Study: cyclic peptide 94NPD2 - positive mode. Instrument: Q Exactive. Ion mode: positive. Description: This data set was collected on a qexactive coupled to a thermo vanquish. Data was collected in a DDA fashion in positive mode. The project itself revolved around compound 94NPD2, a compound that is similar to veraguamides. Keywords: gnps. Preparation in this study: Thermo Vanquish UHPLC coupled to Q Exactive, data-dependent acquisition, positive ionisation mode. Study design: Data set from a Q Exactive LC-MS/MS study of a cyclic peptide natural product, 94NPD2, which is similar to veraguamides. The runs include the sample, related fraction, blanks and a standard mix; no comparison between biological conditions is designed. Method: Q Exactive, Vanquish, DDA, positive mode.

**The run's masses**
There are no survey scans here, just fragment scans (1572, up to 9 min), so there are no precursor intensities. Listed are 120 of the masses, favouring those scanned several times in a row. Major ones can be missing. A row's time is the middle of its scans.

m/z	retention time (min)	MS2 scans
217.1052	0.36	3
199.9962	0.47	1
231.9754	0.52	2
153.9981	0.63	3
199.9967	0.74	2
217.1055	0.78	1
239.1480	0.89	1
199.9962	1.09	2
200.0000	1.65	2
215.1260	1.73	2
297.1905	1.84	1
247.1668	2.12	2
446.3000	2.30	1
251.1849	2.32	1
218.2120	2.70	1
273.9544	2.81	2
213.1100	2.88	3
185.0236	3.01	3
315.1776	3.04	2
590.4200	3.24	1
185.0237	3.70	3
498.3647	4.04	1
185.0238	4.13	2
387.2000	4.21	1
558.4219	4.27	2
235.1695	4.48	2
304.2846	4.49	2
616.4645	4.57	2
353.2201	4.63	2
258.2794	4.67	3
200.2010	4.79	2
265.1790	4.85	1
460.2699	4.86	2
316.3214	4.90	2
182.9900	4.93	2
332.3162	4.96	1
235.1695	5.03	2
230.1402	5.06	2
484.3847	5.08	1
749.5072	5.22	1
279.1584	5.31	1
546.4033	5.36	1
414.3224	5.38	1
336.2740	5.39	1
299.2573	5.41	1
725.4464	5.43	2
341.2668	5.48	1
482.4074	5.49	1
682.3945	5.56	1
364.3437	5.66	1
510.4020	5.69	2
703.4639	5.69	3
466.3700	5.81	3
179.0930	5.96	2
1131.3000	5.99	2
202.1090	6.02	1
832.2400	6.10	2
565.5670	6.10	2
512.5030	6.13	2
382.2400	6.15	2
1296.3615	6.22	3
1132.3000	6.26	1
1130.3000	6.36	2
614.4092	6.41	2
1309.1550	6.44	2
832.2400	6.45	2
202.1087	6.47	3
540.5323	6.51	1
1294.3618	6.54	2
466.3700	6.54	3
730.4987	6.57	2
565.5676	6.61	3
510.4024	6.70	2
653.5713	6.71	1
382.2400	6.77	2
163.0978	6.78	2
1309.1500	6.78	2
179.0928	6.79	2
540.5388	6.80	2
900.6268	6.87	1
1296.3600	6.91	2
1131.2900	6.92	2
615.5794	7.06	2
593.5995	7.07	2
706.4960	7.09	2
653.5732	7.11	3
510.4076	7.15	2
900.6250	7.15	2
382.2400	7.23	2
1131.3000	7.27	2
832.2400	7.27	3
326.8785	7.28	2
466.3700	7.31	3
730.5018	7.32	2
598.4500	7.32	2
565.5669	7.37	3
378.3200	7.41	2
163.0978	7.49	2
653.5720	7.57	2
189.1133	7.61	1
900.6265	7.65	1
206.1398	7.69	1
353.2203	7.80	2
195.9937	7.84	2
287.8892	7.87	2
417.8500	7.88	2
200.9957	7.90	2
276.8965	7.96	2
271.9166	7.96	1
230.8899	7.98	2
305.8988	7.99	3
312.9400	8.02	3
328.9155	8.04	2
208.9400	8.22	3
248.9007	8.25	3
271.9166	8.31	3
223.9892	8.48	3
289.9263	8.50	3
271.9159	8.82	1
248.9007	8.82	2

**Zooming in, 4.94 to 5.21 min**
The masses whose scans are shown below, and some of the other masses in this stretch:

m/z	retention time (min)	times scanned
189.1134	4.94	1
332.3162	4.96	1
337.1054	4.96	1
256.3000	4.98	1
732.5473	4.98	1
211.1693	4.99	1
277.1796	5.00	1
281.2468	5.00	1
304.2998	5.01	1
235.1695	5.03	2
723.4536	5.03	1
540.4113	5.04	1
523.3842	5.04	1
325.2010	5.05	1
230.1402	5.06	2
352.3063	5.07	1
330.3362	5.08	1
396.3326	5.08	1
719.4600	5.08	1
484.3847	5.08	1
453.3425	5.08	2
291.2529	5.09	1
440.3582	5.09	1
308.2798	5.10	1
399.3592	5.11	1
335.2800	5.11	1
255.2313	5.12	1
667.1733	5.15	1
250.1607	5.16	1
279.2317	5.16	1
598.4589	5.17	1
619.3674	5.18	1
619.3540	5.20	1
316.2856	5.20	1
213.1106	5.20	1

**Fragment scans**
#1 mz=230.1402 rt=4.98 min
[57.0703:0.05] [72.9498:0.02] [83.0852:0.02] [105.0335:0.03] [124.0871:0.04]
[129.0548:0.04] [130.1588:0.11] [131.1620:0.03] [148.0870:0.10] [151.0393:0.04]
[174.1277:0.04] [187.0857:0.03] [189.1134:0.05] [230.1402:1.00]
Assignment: The ion is C12H16N5+. This scan alone may not settle the call. Confidence 0.98.
Assigned peaks:
- m/z 57.0703 C4H9+
- m/z 83.0852 C6H11+
- m/z 124.0871 C6H10N3+
- m/z 148.0870 C8H10N3+
- m/z 189.1134 C10H13N4+
- m/z 230.1402 C12H16N5+ precursor

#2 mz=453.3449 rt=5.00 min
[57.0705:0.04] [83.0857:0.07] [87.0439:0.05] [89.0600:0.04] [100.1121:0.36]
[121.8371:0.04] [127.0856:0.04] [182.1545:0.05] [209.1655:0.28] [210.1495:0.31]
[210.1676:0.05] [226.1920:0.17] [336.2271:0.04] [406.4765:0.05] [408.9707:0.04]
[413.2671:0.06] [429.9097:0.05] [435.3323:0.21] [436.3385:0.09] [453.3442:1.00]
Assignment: Best ion formula, uncertain: C24H45N4O4+. Confidence 0.78.
Assigned peaks:
- m/z 57.0705 C4H9+
- m/z 83.0857 C6H11+
- m/z 87.0439 C4H7O2+
- m/z 100.1121 C6H14N+
- m/z 127.0856 C6H11N2O+
- m/z 182.1545 C11H20NO+
- m/z 209.1655 C12H21N2O+
- m/z 210.1495 C12H20NO2+
- m/z 226.1920 C12H24N3O+
- m/z 336.2271 C18H30N3O3+
- m/z 435.3323 C24H43N4O3+
- m/z 453.3442 C24H45N4O4+ precursor

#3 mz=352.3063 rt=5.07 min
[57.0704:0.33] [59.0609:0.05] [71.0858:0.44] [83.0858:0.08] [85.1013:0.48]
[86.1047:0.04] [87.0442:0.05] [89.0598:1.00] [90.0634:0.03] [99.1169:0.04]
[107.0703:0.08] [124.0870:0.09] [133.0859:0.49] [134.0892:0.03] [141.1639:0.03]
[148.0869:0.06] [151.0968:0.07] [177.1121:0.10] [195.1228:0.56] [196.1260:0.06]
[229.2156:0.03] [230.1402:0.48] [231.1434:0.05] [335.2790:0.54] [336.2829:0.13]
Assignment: Likely formula C18H38O5 ([M+NH4]+, ion C18H42NO5+). Confidence 0.94.
Structure candidates for C18H38O5 [M+NH4]+, most likely first:
- 2-[2-[2-(2-decoxyethoxy)ethoxy]ethoxy]ethanol, CCCCCCCCCCOCCOCCOCCOCCO: 19%
- 2-[2-[2-[2-(8-methylnonoxy)ethoxy]ethoxy]ethoxy]ethanol, CC(C)CCCCCCCOCCOCCOCCOCCO: 5%
- not listed: 76%
Assigned peaks:
- m/z 57.0704 C4H9+
- m/z 71.0858 C5H11+
- m/z 83.0858 C6H11+
- m/z 85.1013 C6H13+
- m/z 87.0442 C4H7O2+
- m/z 107.0703 C4H11O3+
- m/z 151.0968 C6H15O4+
- m/z 195.1228 C8H19O5+
- m/z 335.2790 C18H39O5+

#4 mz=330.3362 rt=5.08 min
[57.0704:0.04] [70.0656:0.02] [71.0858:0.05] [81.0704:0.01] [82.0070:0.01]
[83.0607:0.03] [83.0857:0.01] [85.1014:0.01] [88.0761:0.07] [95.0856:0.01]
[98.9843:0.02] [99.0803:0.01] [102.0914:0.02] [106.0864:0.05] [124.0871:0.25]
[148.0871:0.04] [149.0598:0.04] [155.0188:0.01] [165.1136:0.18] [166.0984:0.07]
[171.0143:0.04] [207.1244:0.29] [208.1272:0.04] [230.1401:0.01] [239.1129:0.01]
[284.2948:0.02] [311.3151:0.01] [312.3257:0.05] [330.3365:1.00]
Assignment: The ion is C20H44NO2+.

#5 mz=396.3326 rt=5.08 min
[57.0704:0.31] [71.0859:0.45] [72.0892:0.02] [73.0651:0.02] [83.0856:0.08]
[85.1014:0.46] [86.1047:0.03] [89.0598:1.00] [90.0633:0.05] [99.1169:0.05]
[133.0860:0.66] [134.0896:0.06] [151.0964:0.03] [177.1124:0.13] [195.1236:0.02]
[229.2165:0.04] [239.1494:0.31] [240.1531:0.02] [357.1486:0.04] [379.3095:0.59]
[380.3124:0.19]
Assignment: [M+NH4]+ of C20H42O6; a weak lead is 2-[2-[2-[2-(2-decoxyethoxy)ethoxy]ethoxy]ethoxy]ethanol, CCCCCCCCCCOCCOCCOCCOCCOCCO or something close to it. Confidence 0.52. Likely class: Organooxygen compounds.
Assigned peaks:
- m/z 57.0704 C4H9+
- m/z 71.0859 C5H11+
- m/z 83.0856 C6H11+
- m/z 85.1014 C6H13+
- m/z 89.0598 C4H9O2+
- m/z 99.1169 C7H15+
- m/z 133.0860 C6H13O3+
- m/z 177.1124 C8H17O4+
- m/z 239.1494 C10H23O6+
- m/z 379.3095 C20H43O6+

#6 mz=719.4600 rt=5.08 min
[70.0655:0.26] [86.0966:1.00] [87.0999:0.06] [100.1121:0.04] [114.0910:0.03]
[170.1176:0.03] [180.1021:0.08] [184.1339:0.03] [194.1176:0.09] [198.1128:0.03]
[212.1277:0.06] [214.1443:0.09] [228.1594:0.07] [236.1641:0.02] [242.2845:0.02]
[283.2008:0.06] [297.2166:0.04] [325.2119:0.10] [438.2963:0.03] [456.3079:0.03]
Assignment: The ion is C38H63N4O9+. Confidence 0.97. Likely class: Peptidomimetics.
Assigned peaks:
- m/z 70.0655 C4H8N+
- m/z 86.0966 C5H12N+
- m/z 180.1021 C10H14NO2+
- m/z 194.1176 C11H16NO2+
- m/z 212.1277 C11H18NO3+
- m/z 214.1443 C11H20NO3+
- m/z 228.1594 C12H22NO3+
- m/z 283.2008 C15H27N2O3+
- m/z 325.2119 C17H29N2O4+

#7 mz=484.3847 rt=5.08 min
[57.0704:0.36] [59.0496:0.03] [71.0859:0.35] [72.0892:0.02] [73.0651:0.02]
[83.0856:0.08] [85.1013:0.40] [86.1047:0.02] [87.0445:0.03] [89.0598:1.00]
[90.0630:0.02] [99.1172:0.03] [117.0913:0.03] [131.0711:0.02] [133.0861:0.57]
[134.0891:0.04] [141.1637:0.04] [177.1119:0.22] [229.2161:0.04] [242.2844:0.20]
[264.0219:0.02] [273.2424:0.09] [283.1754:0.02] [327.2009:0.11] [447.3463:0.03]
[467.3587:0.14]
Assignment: [M+NH4]+ of C24H50O8; a weak lead is CCCCCCCCCCOCCOCCOCCOCCOCCOCCOCCO or something close to it. Confidence 0.67.
Assigned peaks:
- m/z 57.0704 C4H9+
- m/z 71.0859 C5H11+
- m/z 83.0856 C6H11+
- m/z 85.1013 C6H13+
- m/z 89.0598 C4H9O2+
- m/z 133.0861 C6H13O3+
- m/z 141.1637 C10H21+
- m/z 177.1119 C8H17O4+
- m/z 242.2844 C16H36N+
- m/z 327.2009 C14H31O8+
- m/z 467.3587 C24H51O8+

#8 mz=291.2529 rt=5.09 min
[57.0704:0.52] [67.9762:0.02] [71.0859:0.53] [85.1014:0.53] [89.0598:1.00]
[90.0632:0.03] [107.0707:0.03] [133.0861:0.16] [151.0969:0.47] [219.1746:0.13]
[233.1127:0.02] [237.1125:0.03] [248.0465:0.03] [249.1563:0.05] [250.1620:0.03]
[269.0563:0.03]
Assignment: [M+H]+ of C16H34O4; probably 2-[2-(2-decoxyethoxy)ethoxy]ethanol, CCCCCCCCCCOCCOCCOCCO or a near isomer. Confidence 0.72. Likely class: Organooxygen compounds.
Assigned peaks:
- m/z 57.0704 C4H9+
- m/z 71.0859 C5H11+
- m/z 85.1014 C6H13+
- m/z 151.0969 C6H15O4+

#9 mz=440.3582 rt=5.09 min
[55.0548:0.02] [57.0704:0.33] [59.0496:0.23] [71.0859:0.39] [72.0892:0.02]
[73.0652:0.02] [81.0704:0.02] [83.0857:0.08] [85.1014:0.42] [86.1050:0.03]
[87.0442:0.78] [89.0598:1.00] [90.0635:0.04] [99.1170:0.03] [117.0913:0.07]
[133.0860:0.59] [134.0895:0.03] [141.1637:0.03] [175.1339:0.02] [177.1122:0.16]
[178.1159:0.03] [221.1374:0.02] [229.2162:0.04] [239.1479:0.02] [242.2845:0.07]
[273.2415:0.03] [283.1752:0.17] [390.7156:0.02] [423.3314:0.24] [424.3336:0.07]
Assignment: Likely formula C22H46O7 ([M+NH4]+, ion C22H50NO7+). Confidence 0.99.
Structure candidates for C22H46O7 [M+NH4]+, most likely first:
- CCCCCCCCCCOCCOCCOCCOCCOCCOCCO: 44%
- CC(C)CCCCCCCOCCOCCOCCOCCOCCOCCO: 7%
- not listed: 49%
Assigned peaks:
- m/z 57.0704 C4H9+
- m/z 59.0496 C3H7O+
- m/z 71.0859 C5H11+
- m/z 83.0857 C6H11+
- m/z 85.1014 C6H13+
- m/z 87.0442 C4H7O2+
- m/z 89.0598 C4H9O2+
- m/z 117.0913 C6H13O2+
- m/z 133.0860 C6H13O3+
- m/z 177.1122 C8H17O4+
- m/z 242.2845 C16H36N+
- m/z 283.1752 C12H27O7+
- m/z 423.3314 C22H47O7+

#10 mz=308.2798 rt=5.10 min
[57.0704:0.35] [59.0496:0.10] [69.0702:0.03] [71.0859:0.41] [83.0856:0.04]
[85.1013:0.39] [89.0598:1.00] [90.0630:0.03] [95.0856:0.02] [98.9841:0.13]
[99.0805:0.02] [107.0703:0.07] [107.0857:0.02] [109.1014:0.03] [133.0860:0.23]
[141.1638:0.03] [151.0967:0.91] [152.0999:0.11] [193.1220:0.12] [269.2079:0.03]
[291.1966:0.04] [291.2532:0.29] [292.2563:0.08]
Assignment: Appears at about the same time as scan 8, and together they fit one molecule, C16H34O4, as [M+H]+ there and [M+NH4]+ here. So this ion is probably C16H38NO4+.
Structure candidates for C16H34O4 [M+NH4]+, most likely first:
- 2-[2-(2-decoxyethoxy)ethoxy]ethanol, CCCCCCCCCCOCCOCCOCCO: 49%
- 2-[2-[2-(8-methylnonoxy)ethoxy]ethoxy]ethanol, CC(C)CCCCCCCOCCOCCOCCO: 14%
- 2-[2-[2-(3-methylnonoxy)ethoxy]ethoxy]ethanol, CCCCCCC(C)CCOCCOCCOCCO: 6%
- 2-[2-[2-(7-methylnonoxy)ethoxy]ethoxy]ethanol, CCC(C)CCCCCCOCCOCCOCCO: 4%
- not listed: 27%
Assigned peaks:
- m/z 57.0704 C4H9+
- m/z 59.0496 C3H7O+
- m/z 71.0859 C5H11+
- m/z 85.1013 C6H13+
- m/z 107.0703 C4H11O3+
- m/z 151.0967 C6H15O4+
- m/z 291.2532 C16H35O4+

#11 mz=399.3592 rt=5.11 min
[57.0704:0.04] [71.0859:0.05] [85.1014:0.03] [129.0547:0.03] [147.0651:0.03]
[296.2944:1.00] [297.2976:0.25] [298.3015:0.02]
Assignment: [M+H]+ of C23H46N2O3; probably pendecamaine, CCCCCCCCCCCCCCCC(=O)NCCC[N+](C)(C)CC(=O)[O-] or a near isomer. Confidence 0.82.
Assigned peaks:
- m/z 71.0859 C5H11+
- m/z 296.2944 C19H38NO+

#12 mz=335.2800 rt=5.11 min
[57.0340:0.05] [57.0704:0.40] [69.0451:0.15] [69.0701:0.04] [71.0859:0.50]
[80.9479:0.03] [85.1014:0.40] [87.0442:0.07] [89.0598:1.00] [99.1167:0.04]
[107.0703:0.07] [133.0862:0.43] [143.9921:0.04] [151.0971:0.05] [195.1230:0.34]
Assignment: Appears at about the same time as scan 3, and the two masses fit one molecule, C18H38O5, as [M+NH4]+ there and [M+H]+ here. [M+H]+ of C18H38O5; a weak lead is 2-[2-[2-(2-decoxyethoxy)ethoxy]ethoxy]ethanol, CCCCCCCCCCOCCOCCOCCOCCO or something close to it. Confidence 0.69. Likely class: Organooxygen compounds.
Assigned peaks:
- m/z 57.0340 C3H5O+
- m/z 57.0704 C4H9+
- m/z 71.0859 C5H11+
- m/z 85.1014 C6H13+
- m/z 87.0442 C4H7O2+
- m/z 107.0703 C4H11O3+
- m/z 151.0971 C6H15O4+
- m/z 195.1230 C8H19O5+

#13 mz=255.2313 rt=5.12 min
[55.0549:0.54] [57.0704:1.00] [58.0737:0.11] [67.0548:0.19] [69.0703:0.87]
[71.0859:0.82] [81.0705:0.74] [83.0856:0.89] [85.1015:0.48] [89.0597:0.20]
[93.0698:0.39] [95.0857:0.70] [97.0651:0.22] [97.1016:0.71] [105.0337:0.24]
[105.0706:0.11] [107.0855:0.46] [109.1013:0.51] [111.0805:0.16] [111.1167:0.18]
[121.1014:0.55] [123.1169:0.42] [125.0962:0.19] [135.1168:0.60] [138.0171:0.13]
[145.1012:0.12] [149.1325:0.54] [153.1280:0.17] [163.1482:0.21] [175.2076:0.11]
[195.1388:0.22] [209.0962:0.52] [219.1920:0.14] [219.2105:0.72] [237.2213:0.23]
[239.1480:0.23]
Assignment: The ion is C16H31O2+. Confidence 1.00. Likely class: Fatty Acyls.
Assigned peaks:
- m/z 55.0549 C4H7+
- m/z 57.0704 C4H9+
- m/z 67.0548 C5H7+
- m/z 69.0703 C5H9+
- m/z 71.0859 C5H11+
- m/z 81.0705 C6H9+
- m/z 83.0856 C6H11+
- m/z 85.1015 C6H13+
- m/z 93.0698 C7H9+
- m/z 95.0857 C7H11+
- m/z 97.0651 C6H9O+
- m/z 97.1016 C7H13+
- m/z 105.0706 C8H9+
- m/z 107.0855 C8H11+
- m/z 109.1013 C8H13+
- m/z 111.0805 C7H11O+
- m/z 111.1167 C8H15+
- m/z 121.1014 C9H13+
- m/z 123.1169 C9H15+
- m/z 125.0962 C8H13O+
- m/z 135.1168 C10H15+
- m/z 153.1280 C10H17O+
- m/z 219.2105 C16H27+
- m/z 237.2213 C16H29O+

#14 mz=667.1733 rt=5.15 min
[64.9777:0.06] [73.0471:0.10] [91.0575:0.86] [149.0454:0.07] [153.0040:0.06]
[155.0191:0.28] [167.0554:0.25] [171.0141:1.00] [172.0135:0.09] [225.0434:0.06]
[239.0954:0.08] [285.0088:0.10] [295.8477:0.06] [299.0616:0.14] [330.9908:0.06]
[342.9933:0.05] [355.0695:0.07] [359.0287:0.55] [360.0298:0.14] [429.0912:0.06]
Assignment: Likely siloxane background ion. Confidence 0.95.

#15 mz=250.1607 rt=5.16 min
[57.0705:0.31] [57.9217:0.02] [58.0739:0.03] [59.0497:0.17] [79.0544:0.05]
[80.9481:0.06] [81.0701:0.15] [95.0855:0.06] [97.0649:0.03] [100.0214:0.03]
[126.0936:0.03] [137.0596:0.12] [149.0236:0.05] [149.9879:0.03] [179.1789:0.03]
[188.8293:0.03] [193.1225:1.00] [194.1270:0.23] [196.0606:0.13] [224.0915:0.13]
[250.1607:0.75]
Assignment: Small ions: 81.0701 C6H9+, 79.0544 C6H7+, 59.0497 C3H7O+, 57.0705 C4H9+.

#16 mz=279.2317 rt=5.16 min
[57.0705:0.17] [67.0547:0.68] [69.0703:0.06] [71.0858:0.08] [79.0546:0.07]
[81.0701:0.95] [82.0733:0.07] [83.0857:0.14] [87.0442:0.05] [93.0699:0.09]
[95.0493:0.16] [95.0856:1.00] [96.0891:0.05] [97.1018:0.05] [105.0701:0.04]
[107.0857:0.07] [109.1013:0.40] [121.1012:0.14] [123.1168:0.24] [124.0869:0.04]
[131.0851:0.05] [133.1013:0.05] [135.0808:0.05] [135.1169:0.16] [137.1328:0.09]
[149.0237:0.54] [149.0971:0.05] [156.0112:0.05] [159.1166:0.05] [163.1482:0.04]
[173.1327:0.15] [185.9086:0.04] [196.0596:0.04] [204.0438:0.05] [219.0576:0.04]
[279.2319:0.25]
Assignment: The ion is C18H31O2+. Confidence 1.00.
Assigned peaks:
- m/z 57.0705 C4H9+
- m/z 67.0547 C5H7+
- m/z 69.0703 C5H9+
- m/z 71.0858 C5H11+
- m/z 79.0546 C6H7+
- m/z 81.0701 C6H9+
- m/z 83.0857 C6H11+
- m/z 87.0442 C4H7O2+
- m/z 93.0699 C7H9+
- m/z 95.0493 C6H7O+
- m/z 95.0856 C7H11+
- m/z 97.1018 C7H13+
- m/z 105.0701 C8H9+
- m/z 107.0857 C8H11+
- m/z 109.1013 C8H13+
- m/z 121.1012 C9H13+
- m/z 123.1168 C9H15+
- m/z 131.0851 C10H11+
- m/z 133.1013 C10H13+
- m/z 135.0808 C9H11O+
- m/z 135.1169 C10H15+
- m/z 137.1328 C10H17+
- m/z 149.0971 C10H13O+
- m/z 163.1482 C12H19+
- m/z 279.2319 C18H31O2+ precursor

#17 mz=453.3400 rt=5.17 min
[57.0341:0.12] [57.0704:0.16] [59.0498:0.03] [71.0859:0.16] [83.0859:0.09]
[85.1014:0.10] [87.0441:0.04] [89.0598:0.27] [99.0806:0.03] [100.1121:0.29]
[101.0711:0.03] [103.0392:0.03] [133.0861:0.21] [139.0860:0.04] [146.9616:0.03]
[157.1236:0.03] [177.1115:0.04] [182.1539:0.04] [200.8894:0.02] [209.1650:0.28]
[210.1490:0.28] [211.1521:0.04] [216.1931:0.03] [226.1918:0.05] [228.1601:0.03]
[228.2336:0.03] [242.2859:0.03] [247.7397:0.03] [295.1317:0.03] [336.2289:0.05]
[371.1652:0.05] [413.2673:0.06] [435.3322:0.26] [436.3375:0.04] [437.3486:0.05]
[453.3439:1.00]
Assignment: Best ion formula, uncertain: C24H45N4O4+. This scan alone may not settle the call. Confidence 0.66.
Assigned peaks:
- m/z 57.0341 C3H5O+
- m/z 57.0704 C4H9+
- m/z 59.0498 C3H7O+
- m/z 71.0859 C5H11+
- m/z 83.0859 C6H11+
- m/z 85.1014 C6H13+
- m/z 87.0441 C4H7O2+
- m/z 99.0806 C6H11O+
- m/z 100.1121 C6H14N+
- m/z 101.0711 C4H9N2O+
- m/z 103.0392 C4H7O3+
- m/z 139.0860 C7H11N2O+
- m/z 157.1236 C9H17O2+
- m/z 182.1539 C11H20NO+
- m/z 209.1650 C12H21N2O+
- m/z 210.1490 C12H20NO2+
- m/z 226.1918 C12H24N3O+
- m/z 228.1601 C12H22NO3+
- m/z 228.2336 C14H30NO+
- m/z 242.2859 C16H36N+
- m/z 336.2289 C18H30N3O3+
- m/z 435.3322 C24H43N4O3+
- m/z 453.3439 C24H45N4O4+ precursor

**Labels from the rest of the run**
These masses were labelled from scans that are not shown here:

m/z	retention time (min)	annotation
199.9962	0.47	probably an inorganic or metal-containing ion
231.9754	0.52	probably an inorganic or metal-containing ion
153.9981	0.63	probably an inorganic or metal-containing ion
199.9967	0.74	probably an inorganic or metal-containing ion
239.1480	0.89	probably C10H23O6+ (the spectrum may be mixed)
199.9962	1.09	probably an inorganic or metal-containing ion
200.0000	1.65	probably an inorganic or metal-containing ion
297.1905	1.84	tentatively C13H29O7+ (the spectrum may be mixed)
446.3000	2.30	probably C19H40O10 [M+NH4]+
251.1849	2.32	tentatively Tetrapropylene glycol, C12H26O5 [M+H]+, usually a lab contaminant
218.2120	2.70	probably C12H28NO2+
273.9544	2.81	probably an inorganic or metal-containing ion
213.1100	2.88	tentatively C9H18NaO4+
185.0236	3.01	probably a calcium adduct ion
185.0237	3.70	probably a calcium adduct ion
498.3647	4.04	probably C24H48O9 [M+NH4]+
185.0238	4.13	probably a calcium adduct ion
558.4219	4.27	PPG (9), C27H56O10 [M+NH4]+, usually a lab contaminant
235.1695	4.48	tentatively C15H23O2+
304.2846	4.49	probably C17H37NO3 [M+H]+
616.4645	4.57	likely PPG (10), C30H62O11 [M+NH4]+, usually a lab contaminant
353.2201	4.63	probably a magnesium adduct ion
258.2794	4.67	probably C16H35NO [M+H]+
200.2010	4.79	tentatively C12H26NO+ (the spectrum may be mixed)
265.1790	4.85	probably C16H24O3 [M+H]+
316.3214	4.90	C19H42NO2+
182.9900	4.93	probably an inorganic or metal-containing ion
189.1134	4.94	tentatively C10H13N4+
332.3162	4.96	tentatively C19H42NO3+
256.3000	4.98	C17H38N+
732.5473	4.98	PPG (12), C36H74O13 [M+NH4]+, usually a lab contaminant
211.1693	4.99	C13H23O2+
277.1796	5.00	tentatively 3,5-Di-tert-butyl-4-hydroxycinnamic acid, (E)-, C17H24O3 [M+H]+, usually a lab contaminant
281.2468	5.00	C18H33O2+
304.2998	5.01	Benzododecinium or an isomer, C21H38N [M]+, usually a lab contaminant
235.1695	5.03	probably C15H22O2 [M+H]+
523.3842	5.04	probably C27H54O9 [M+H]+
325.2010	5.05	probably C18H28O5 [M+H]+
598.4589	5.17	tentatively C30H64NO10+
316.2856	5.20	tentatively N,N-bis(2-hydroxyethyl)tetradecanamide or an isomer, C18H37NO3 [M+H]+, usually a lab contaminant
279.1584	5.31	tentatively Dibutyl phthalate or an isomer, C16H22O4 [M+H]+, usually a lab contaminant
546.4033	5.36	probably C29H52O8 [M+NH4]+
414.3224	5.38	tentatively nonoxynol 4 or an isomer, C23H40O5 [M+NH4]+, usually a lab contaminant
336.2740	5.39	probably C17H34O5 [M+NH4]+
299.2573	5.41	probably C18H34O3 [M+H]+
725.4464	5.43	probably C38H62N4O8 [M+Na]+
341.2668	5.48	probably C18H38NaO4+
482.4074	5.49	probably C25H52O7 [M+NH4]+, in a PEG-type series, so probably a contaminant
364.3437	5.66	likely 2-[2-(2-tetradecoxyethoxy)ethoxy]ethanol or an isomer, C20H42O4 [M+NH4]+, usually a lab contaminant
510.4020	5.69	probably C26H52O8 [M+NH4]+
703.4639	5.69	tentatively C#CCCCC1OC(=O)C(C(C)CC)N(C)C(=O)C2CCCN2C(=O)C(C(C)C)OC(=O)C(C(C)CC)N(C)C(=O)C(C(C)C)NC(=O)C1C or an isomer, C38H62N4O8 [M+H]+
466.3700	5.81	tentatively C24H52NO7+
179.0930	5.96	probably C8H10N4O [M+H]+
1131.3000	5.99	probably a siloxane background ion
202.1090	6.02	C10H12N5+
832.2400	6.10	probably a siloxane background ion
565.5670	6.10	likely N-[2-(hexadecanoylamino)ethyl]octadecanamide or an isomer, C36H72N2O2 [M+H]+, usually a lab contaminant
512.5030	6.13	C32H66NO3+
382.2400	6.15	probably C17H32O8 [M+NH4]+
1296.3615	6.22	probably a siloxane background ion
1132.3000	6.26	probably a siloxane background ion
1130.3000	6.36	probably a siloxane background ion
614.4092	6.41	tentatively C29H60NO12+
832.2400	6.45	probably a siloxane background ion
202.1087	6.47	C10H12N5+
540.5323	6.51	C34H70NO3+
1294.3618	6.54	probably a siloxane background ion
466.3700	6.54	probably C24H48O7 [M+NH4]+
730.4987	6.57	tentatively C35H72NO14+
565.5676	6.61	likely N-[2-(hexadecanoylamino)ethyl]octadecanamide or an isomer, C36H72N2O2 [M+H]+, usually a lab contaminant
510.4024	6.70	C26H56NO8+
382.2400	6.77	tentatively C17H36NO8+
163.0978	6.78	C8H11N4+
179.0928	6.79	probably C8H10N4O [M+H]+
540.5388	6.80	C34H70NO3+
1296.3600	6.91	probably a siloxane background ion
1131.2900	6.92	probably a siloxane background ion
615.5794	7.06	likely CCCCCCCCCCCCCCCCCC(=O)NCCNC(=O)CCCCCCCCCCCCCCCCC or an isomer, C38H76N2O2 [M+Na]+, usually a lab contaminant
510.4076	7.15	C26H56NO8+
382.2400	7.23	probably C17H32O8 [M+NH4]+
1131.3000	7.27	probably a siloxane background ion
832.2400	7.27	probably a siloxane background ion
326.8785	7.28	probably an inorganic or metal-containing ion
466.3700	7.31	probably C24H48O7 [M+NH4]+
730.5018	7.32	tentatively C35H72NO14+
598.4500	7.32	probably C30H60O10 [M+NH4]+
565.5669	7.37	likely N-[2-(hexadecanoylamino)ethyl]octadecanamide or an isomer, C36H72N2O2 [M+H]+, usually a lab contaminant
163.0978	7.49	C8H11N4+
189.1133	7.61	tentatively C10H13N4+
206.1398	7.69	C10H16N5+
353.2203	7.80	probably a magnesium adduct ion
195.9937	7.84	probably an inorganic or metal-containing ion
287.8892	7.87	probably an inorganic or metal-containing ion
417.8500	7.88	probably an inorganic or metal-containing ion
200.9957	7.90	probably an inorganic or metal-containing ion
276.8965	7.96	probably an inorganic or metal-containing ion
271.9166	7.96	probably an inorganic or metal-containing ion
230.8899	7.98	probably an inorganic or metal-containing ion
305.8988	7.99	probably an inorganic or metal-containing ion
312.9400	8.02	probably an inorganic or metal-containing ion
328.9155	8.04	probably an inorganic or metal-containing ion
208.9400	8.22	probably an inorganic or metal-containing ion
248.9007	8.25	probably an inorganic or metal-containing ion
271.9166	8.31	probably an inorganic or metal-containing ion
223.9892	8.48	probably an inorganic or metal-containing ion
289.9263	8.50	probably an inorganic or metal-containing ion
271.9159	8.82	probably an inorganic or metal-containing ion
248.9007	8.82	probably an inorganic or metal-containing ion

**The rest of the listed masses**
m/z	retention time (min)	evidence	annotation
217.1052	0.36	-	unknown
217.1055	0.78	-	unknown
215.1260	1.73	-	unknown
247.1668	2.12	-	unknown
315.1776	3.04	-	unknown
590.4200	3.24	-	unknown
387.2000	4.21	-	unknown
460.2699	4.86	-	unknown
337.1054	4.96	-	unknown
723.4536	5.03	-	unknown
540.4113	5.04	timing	probably [M+NH4]+ of the molecule that gives 523.3842 (C27H54O9)
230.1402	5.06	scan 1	probably C12H16N5+
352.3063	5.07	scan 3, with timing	probably [M+NH4]+ of the molecule that gives 335.2800 (C18H38O5), usually a lab contaminant
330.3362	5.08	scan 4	probably C20H44NO2+
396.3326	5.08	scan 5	tentatively 2-[2-[2-[2-(2-decoxyethoxy)ethoxy]ethoxy]ethoxy]ethanol or an isomer, C20H42O6 [M+NH4]+, usually a lab contaminant
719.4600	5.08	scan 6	C38H63N4O9+
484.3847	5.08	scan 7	tentatively CCCCCCCCCCOCCOCCOCCOCCOCCOCCOCCO or an isomer, C24H50O8 [M+NH4]+, usually a lab contaminant
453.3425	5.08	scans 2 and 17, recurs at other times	tentatively C24H45N4O4+ (perhaps background, or a peak's tail)
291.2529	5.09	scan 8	likely 2-[2-(2-decoxyethoxy)ethoxy]ethanol or an isomer, C16H34O4 [M+H]+, usually a lab contaminant
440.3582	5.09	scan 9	probably C22H46O7 [M+NH4]+, in a PEG-type series, so probably a contaminant
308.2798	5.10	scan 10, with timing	probably [M+NH4]+ of the molecule that gives 291.2529 (likely 2-[2-(2-decoxyethoxy)ethoxy]ethanol or an isomer), usually a lab contaminant
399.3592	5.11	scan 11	likely pendecamaine or an isomer, C23H46N2O3 [M+H]+, usually a lab contaminant
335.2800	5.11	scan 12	tentatively 2-[2-[2-(2-decoxyethoxy)ethoxy]ethoxy]ethanol or an isomer, C18H38O5 [M+H]+, usually a lab contaminant
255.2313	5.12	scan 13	C16H31O2+
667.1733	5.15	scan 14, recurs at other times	probably a siloxane background ion (perhaps background, or a peak's tail)
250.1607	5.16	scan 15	unknown
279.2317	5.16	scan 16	C18H31O2+
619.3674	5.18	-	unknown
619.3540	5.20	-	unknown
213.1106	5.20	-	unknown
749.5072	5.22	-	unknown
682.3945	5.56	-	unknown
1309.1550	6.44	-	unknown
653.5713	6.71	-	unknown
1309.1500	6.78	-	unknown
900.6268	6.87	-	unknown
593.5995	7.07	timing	probably [M+H]+ of the molecule that gives 615.5794 (C38H76N2O2), usually a lab contaminant
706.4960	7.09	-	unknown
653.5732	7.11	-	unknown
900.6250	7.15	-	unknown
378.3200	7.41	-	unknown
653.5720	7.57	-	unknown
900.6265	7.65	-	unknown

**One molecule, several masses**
- At 5.04 min, 2 masses probably come from one molecule, C27H54O9: 523.3842 [M+H]+ and 540.4113 [M+NH4]+.
- At 5.09 min, 2 masses probably come from one molecule, likely 2-[2-(2-decoxyethoxy)ethoxy]ethanol or an isomer (C16H34O4), usually a lab contaminant: 291.2529 [M+H]+ and 308.2798 [M+NH4]+.
- At 5.11 min, 2 masses probably come from one molecule, tentatively 2-[2-[2-(2-decoxyethoxy)ethoxy]ethoxy]ethanol or an isomer (C18H38O5), usually a lab contaminant: 335.2800 [M+H]+ and 352.3063 [M+NH4]+.
- At 7.06 min, 2 masses probably come from one molecule, likely CCCCCCCCCCCCCCCCCC(=O)NCCNC(=O)CCCCCCCCCCCCCCCCC or an isomer (C38H76N2O2), usually a lab contaminant: 615.5794 [M+Na]+ and 593.5995 [M+H]+.